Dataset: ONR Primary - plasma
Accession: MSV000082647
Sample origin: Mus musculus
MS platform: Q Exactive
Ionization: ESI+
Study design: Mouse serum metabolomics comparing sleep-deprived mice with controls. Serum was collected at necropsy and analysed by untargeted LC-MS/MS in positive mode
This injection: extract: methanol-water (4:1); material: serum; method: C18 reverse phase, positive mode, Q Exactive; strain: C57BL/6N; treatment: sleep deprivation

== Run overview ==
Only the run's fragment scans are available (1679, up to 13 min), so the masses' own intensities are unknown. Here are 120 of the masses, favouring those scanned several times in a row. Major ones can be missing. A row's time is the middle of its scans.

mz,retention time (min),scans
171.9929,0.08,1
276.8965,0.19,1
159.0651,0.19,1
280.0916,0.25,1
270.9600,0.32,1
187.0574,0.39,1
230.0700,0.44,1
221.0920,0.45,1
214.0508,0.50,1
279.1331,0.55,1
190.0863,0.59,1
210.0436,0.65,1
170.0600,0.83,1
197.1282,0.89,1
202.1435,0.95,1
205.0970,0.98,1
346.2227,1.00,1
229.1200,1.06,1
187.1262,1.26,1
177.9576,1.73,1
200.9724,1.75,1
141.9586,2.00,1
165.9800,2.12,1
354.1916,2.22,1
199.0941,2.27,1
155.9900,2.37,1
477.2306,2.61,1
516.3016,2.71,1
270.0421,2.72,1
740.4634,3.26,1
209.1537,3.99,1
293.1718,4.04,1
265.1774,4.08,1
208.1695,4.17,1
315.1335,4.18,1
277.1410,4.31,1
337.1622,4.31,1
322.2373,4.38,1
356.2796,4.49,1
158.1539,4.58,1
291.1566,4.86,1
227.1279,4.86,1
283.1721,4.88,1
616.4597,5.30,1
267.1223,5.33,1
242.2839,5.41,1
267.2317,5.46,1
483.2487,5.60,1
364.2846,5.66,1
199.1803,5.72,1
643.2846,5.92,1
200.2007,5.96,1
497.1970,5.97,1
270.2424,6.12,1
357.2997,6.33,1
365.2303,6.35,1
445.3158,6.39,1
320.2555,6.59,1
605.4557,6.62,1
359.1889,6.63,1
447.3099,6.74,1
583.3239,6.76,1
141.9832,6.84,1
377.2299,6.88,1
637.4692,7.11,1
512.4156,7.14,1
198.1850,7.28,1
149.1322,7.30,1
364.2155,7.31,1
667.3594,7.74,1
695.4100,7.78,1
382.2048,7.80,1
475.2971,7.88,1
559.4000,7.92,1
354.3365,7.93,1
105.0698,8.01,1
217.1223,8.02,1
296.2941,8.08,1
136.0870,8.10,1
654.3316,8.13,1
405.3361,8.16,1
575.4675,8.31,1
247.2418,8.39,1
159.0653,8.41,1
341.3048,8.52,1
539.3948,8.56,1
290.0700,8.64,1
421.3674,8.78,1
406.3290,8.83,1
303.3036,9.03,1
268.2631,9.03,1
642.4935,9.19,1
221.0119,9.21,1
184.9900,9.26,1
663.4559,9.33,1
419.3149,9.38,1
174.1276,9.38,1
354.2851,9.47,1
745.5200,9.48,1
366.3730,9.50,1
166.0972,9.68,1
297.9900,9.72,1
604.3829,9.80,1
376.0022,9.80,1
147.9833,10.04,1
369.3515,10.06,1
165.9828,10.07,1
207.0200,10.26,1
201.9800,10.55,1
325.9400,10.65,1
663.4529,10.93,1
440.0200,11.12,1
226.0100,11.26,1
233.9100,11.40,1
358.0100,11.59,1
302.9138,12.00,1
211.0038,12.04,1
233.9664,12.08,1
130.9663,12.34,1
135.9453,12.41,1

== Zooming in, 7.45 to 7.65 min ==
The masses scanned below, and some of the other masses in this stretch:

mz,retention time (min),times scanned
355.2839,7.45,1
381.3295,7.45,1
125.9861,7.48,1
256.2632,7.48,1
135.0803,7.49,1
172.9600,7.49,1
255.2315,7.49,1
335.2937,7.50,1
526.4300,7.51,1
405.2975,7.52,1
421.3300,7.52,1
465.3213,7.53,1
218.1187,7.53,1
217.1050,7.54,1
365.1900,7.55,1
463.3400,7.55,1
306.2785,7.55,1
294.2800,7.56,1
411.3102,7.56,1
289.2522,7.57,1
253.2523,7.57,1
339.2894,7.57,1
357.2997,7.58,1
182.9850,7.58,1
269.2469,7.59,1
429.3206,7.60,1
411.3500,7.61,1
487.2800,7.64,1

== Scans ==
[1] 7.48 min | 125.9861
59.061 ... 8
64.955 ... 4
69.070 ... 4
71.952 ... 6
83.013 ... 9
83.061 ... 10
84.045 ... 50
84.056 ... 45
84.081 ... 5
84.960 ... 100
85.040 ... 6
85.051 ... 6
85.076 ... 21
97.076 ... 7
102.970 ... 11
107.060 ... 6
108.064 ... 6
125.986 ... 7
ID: No annotation.

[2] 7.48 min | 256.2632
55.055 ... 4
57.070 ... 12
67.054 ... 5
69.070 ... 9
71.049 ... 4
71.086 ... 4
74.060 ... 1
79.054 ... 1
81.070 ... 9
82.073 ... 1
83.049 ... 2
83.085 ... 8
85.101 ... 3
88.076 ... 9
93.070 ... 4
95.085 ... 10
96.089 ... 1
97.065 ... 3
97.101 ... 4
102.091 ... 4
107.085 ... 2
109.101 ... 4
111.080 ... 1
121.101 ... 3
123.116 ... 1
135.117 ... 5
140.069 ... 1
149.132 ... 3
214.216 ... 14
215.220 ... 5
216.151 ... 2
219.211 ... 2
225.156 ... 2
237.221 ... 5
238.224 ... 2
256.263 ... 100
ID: [M+H]+ of C16H33NO; a weak lead is amylamine-C11:0, CCCCCCCCCCC(=O)NCCCCC or something close to it. Confidence 0.54. Likely class: Fatty Acyls.
Assigned peaks:
- 256.263: precursor
- 214.216: C13H28NO+
- 135.117: C10H15+
- 123.116: C9H15+
- 121.101: C9H13+
- 111.080: C7H11O+
- 109.101: C8H13+
- 107.085: C8H11+
- 102.091: C5H12NO+
- 97.101: C7H13+
- 97.065: C6H9O+
- 95.085: C7H11+
- 93.070: C7H9+
- 88.076: C4H10NO+
- 85.101: C6H13+
- 83.085: C6H11+
- 83.049: C5H7O+
- 81.070: C6H9+
- 79.054: C6H7+
- 74.060: C3H8NO+
- 71.086: C5H11+
- 71.049: C4H7O+
- 69.070: C5H9+
- 67.054: C5H7+
- 57.070: C4H9+
- 55.055: C4H7+

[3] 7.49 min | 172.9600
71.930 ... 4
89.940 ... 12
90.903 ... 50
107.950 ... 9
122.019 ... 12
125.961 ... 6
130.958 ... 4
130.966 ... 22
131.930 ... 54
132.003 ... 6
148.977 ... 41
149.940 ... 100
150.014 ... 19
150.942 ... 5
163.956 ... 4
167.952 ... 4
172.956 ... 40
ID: Likely inorganic or metal-containing ion. Confidence 0.80.

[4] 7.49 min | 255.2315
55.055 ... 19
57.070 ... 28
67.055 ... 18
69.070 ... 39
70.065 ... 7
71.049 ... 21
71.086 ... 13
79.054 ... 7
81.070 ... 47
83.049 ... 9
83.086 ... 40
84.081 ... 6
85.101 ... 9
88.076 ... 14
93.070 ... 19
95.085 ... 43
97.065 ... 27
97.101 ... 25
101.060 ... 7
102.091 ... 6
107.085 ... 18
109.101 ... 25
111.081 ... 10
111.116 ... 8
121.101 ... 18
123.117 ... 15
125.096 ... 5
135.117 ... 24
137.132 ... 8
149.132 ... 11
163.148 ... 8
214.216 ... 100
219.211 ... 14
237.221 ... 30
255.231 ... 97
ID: Composition C16H31O2+; not identified further. Confidence 1.00. Likely class: Fatty Acyls.
Assigned peaks:
- 255.231: precursor
- 237.221: C16H29O+
- 219.211: C16H27+
- 137.132: C10H17+
- 135.117: C10H15+
- 125.096: C8H13O+
- 123.117: C9H15+
- 121.101: C9H13+
- 111.116: C8H15+
- 111.081: C7H11O+
- 109.101: C8H13+
- 107.085: C8H11+
- 101.060: C5H9O2+
- 97.101: C7H13+
- 97.065: C6H9O+
- 95.085: C7H11+
- 93.070: C7H9+
- 85.101: C6H13+
- 83.086: C6H11+
- 83.049: C5H7O+
- 81.070: C6H9+
- 79.054: C6H7+
- 71.086: C5H11+
- 71.049: C4H7O+
- 69.070: C5H9+
- 67.055: C5H7+
- 57.070: C4H9+
- 55.055: C4H7+

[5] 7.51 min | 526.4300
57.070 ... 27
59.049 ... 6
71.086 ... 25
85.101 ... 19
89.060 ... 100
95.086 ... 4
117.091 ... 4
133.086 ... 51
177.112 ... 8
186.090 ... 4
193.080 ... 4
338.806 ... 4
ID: [M+NH4]+ of C27H56O8; a weak lead is CCCCCCCCCCCCCOCCOCCOCCOCCOCCOCCOCCO or something close to it. Confidence 0.69. Likely class: Organooxygen compounds.
Assigned peaks:
- 95.086: C7H11+
- 85.101: C6H13+
- 71.086: C5H11+
- 59.049: C3H7O+
- 57.070: C4H9+

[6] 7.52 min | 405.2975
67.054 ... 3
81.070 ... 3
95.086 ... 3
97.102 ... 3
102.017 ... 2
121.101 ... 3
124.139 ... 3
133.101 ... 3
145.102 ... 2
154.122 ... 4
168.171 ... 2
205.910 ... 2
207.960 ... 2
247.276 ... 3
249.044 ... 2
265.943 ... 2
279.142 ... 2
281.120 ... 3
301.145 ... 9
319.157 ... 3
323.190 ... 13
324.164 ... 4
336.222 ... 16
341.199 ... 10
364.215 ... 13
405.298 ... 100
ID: By mass alone: 154.122 C9H16NO+, 133.101 C10H13+, 121.101 C9H13+, 97.102 C7H13+, 95.086 C7H11+, 81.070 C6H9+, 67.054 C5H7+.

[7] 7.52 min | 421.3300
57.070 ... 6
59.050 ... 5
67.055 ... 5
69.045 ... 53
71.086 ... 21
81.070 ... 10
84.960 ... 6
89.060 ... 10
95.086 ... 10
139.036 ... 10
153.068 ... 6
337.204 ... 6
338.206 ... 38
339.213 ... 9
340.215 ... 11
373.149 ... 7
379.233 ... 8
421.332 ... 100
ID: By mass alone: 95.086 C7H11+, 89.060 C4H9O2+, 81.070 C6H9+, 71.086 C5H11+, 69.045 C3H5N2+, 67.055 C5H7+, 57.070 C4H9+.

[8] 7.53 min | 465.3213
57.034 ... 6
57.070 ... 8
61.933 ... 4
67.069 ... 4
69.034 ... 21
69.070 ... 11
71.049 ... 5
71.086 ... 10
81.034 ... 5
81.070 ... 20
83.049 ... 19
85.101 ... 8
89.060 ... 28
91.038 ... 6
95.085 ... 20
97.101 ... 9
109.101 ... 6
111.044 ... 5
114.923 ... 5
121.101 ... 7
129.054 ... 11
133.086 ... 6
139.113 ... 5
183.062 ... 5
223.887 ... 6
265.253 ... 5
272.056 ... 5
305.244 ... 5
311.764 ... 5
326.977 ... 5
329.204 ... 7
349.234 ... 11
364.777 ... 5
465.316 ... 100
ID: Formula candidates: C27H45O6+ 0.76. Under C27H45O6+: fragment formulas: 265.253 C18H33O+, 139.113 C9H15O+, 129.054 C6H9O3+, 121.101 C9H13+, 111.044 C6H7O2+, 109.101 C8H13+, 97.101 C7H13+, 95.085 C7H11+, 91.038 C3H7O3+, 85.101 C6H13+, 83.049 C5H7O+, 81.070 C6H9+, 81.034 C5H5O+, 71.086 C5H11+, 71.049 C4H7O+, 69.070 C5H9+, 69.034 C4H5O+, 57.070 C4H9+, 57.034 C3H5O+.

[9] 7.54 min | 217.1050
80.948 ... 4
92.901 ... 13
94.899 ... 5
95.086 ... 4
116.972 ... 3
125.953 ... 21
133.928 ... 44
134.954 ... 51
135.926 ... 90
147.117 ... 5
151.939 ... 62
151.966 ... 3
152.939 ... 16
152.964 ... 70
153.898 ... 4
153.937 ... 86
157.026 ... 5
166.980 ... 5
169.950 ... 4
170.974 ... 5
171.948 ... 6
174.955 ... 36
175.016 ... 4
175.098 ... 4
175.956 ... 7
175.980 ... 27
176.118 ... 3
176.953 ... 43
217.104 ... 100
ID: Likely inorganic or metal-containing ion. Confidence 0.80.

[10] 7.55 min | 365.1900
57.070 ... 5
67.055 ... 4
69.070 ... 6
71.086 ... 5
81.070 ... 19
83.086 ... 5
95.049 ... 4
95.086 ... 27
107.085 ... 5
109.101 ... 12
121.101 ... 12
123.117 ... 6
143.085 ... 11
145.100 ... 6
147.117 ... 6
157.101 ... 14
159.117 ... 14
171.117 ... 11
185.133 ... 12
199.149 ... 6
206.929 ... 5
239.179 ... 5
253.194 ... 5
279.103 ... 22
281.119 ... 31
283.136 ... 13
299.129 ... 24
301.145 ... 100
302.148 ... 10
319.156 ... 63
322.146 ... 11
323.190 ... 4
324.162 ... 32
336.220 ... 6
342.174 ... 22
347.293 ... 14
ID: By mass alone: 171.117 C13H15+, 159.117 C12H15+, 157.101 C12H13+, 147.117 C11H15+, 143.085 C11H11+, 123.117 C9H15+, 121.101 C9H13+, 109.101 C8H13+, 95.086 C7H11+, 83.086 C6H11+, 81.070 C6H9+, 71.086 C5H11+, 69.070 C5H9+, 57.070 C4H9+.

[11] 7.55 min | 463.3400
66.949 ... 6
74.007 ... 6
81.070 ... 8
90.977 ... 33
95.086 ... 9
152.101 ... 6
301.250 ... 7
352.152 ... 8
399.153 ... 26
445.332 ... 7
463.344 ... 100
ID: By mass alone: 95.086 C7H11+, 81.070 C6H9+.

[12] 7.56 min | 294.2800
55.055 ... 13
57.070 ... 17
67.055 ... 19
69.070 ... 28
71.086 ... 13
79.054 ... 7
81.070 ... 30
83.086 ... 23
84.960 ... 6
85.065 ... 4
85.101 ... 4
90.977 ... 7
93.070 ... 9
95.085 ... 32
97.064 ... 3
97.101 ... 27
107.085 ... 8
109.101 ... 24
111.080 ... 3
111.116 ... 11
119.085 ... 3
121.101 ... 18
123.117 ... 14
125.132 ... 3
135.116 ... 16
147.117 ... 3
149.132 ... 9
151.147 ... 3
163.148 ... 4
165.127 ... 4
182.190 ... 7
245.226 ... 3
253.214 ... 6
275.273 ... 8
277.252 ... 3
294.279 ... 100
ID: Formula candidates: C19H36NO+ 0.63. Under C19H36NO+: assigned product ions: 277.252 C19H33O+, 245.226 C18H29+, 182.190 C12H24N+, 165.127 C11H17O+, 163.148 C12H19+, 151.147 C11H19+, 149.132 C11H17+, 147.117 C11H15+, 135.116 C10H15+, 125.132 C9H17+, 123.117 C9H15+, 121.101 C9H13+, 119.085 C9H11+, 111.116 C8H15+, 111.080 C7H11O+, 109.101 C8H13+, 107.085 C8H11+, 97.101 C7H13+, 97.064 C6H9O+, 95.085 C7H11+, 93.070 C7H9+, 85.101 C6H13+, 85.065 C5H9O+, 83.086 C6H11+, 81.070 C6H9+, 79.054 C6H7+, 71.086 C5H11+, 69.070 C5H9+, 67.055 C5H7+, 57.070 C4H9+, 55.055 C4H7+.

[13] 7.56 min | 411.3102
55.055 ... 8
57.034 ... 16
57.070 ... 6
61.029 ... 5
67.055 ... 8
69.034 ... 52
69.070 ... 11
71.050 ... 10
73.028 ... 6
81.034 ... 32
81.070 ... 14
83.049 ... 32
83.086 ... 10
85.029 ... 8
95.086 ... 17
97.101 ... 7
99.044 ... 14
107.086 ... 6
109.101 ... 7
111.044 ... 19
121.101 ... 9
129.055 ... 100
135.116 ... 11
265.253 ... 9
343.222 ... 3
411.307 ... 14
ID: [M+H-H2O]+ of C24H44O6; a weak lead is Sorbitan monooleate, CCCCCCCCC=CCCCCCCCC(=O)OCC(O)C1OCC(O)C1O or something close to it. Confidence 0.52.
Possible structures (probability):
- Sorbitan monooleate, CCCCCCCCC=CCCCCCCCC(=O)OCC(O)C1OCC(O)C1O as [M+H-H2O]+, p=0.42
- CCCCCCCCC=CCCCCCCCC(=O)OC1COC2C(O)COC12 as [M+H]+, p=0.22
- CCCCCCCCC=CCCCCCCCC(=O)OC(CO)C1OCC(O)C1O as [M+H-H2O]+, p=0.05
- not listed, p=0.31
Assigned peaks:
- 411.307: precursor
- 265.253: C18H33O+
- 135.116: C10H15+
- 129.055: C6H9O3+
- 121.101: C9H13+
- 111.044: C6H7O2+
- 109.101: C8H13+
- 107.086: C8H11+
- 99.044: C5H7O2+
- 97.101: C7H13+
- 95.086: C7H11+
- 85.029: C4H5O2+
- 83.086: C6H11+
- 83.049: C5H7O+
- 81.070: C6H9+
- 81.034: C5H5O+
- 73.028: C3H5O2+
- 71.050: C4H7O+
- 69.070: C5H9+
- 69.034: C4H5O+
- 67.055: C5H7+
- 61.029: C2H5O2+
- 57.070: C4H9+
- 57.034: C3H5O+
- 55.055: C4H7+

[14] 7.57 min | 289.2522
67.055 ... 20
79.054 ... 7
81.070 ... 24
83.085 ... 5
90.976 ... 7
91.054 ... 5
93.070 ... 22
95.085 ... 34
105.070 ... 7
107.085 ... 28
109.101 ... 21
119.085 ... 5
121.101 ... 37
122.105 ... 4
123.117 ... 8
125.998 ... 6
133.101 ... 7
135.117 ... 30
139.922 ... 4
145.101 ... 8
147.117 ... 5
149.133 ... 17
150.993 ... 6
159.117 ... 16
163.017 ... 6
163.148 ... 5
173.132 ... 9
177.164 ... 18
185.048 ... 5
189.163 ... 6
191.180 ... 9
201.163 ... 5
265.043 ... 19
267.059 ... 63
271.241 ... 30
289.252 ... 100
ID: Composition C20H33O+; not identified further. Confidence 1.00. Likely class: Fatty Acyls.
Assigned peaks:
- 289.252: precursor
- 271.241: C20H31+
- 201.163: C15H21+
- 191.180: C14H23+
- 189.163: C14H21+
- 177.164: C13H21+
- 173.132: C13H17+
- 163.148: C12H19+
- 159.117: C12H15+
- 149.133: C11H17+
- 147.117: C11H15+
- 145.101: C11H13+
- 135.117: C10H15+
- 133.101: C10H13+
- 123.117: C9H15+
- 121.101: C9H13+
- 119.085: C9H11+
- 109.101: C8H13+
- 107.085: C8H11+
- 105.070: C8H9+
- 95.085: C7H11+
- 93.070: C7H9+
- 91.054: C7H7+
- 83.085: C6H11+
- 81.070: C6H9+
- 79.054: C6H7+
- 67.055: C5H7+

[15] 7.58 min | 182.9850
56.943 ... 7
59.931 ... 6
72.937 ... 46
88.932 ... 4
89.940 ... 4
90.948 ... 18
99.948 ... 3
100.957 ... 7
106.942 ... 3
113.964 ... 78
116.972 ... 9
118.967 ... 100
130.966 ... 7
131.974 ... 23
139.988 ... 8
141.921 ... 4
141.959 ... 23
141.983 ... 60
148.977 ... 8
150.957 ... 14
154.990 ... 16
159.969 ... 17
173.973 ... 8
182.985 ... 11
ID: Likely inorganic or metal-containing ion. Confidence 0.80.

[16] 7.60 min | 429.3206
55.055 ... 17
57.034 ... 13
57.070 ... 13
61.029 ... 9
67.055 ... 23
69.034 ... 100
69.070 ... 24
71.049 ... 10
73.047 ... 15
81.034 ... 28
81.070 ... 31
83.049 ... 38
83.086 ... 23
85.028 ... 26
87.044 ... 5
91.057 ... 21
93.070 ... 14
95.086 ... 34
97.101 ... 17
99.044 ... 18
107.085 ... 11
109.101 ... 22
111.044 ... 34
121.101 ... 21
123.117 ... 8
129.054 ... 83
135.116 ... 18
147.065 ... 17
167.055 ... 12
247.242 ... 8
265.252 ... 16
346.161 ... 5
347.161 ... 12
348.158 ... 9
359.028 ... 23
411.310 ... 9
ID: Appears at about the same time as scan 13, and together they fit one molecule, C24H44O6, as [M+H-H2O]+ there and [M+H]+ here. [M+H]+ of C24H44O6; a weak lead is Sorbitan monooleate, CCCCCCCCC=CCCCCCCCC(=O)OCC(O)C1OCC(O)C1O or something close to it. Confidence 0.52. Likely class: Fatty Acyls.
Possible structures for C24H44O6 [M+H]+ (probability):
- Sorbitan monooleate, CCCCCCCCC=CCCCCCCCC(=O)OCC(O)C1OCC(O)C1O, p=0.49
- CCCCCCCCC=CCCCCCCCC(=O)OC(CO)C1OCC(O)C1O, p=0.05
- not listed, p=0.46
Assigned peaks:
- 411.310: C24H43O5+
- 265.252: C18H33O+
- 247.242: C18H31+
- 167.055: C5H11O6+
- 147.065: C6H11O4+
- 135.116: C10H15+
- 129.054: C6H9O3+
- 123.117: C9H15+
- 121.101: C9H13+
- 111.044: C6H7O2+
- 109.101: C8H13+
- 107.085: C8H11+
- 99.044: C5H7O2+
- 97.101: C7H13+
- 95.086: C7H11+
- 93.070: C7H9+
- 87.044: C4H7O2+
- 85.028: C4H5O2+
- 83.086: C6H11+
- 83.049: C5H7O+
- 81.070: C6H9+
- 81.034: C5H5O+
- 71.049: C4H7O+
- 69.070: C5H9+
- 69.034: C4H5O+
- 67.055: C5H7+
- 61.029: C2H5O2+
- 57.070: C4H9+
- 57.034: C3H5O+
- 55.055: C4H7+

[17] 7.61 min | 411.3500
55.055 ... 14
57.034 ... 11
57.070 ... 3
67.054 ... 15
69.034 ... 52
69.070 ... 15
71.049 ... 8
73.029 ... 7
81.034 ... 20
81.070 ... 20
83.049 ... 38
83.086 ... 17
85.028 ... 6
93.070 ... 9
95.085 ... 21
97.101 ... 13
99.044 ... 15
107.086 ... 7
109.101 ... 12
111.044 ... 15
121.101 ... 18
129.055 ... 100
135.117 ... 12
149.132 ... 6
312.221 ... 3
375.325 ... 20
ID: By mass alone: 149.132 C11H17+, 135.117 C10H15+, 129.055 C6H9O3+, 121.101 C9H13+, 111.044 C6H7O2+, 109.101 C8H13+, 107.086 C8H11+, 99.044 C5H7O2+, 97.101 C7H13+, 95.085 C7H11+, 93.070 C7H9+, 85.028 C4H5O2+, 83.086 C6H11+, 83.049 C5H7O+, 81.070 C6H9+, 81.034 C5H5O+, 73.029 C3H5O2+, 71.049 C4H7O+, 69.070 C5H9+, 69.034 C4H5O+, 67.054 C5H7+, 57.034 C3H5O+, 55.055 C4H7+.

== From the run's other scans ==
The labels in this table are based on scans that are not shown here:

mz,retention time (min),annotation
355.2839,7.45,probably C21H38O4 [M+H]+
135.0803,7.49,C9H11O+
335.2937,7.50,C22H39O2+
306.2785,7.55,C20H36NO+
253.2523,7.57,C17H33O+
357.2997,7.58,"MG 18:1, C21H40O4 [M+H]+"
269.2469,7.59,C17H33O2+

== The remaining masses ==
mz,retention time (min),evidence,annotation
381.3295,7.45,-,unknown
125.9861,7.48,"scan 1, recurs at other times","unknown (perhaps background, or a peak's tail)"
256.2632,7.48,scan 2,"tentatively amylamine-C11:0 or an isomer, C16H33NO [M+H]+"
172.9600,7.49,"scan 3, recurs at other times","probably an inorganic or metal-containing ion (perhaps background, or a peak's tail)"
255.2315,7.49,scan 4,"C16H31O2+, in a PEG-type series, so probably a contaminant"
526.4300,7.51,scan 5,"tentatively CCCCCCCCCCCCCOCCOCCOCCOCCOCCOCCOCCO or an isomer, C27H56O8 [M+NH4]+, usually a lab contaminant"
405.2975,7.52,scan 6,unknown
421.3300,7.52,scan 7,unknown
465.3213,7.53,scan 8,unknown
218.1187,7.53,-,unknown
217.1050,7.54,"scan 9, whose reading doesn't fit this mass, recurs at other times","unknown (perhaps background, or a peak's tail)"
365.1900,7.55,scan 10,unknown
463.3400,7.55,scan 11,unknown
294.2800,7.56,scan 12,unknown
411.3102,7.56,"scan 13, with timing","probably [M+H-H2O]+ of the molecule that gives 429.3206 (tentatively Sorbitan monooleate or an isomer), usually a lab contaminant"
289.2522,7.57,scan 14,C20H33O+
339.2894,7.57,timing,probably [M+H-H2O]+ of the molecule that gives 357.2997 (MG 18:1)
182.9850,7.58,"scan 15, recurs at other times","probably an inorganic or metal-containing ion (perhaps background, or a peak's tail)"
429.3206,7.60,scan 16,"tentatively Sorbitan monooleate or an isomer, C24H44O6 [M+H]+, usually a lab contaminant"
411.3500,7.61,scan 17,unknown
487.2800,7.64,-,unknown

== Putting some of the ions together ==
- At 7.58 min, 2 masses probably come from one molecule, MG 18:1 (C21H40O4): 357.2997 [M+H]+ and 339.2894 [M+H-H2O]+.
- At 7.60 min, 2 masses probably come from one molecule, tentatively Sorbitan monooleate or an isomer (C24H44O6), usually a lab contaminant: 429.3206 [M+H]+ and 411.3102 [M+H-H2O]+.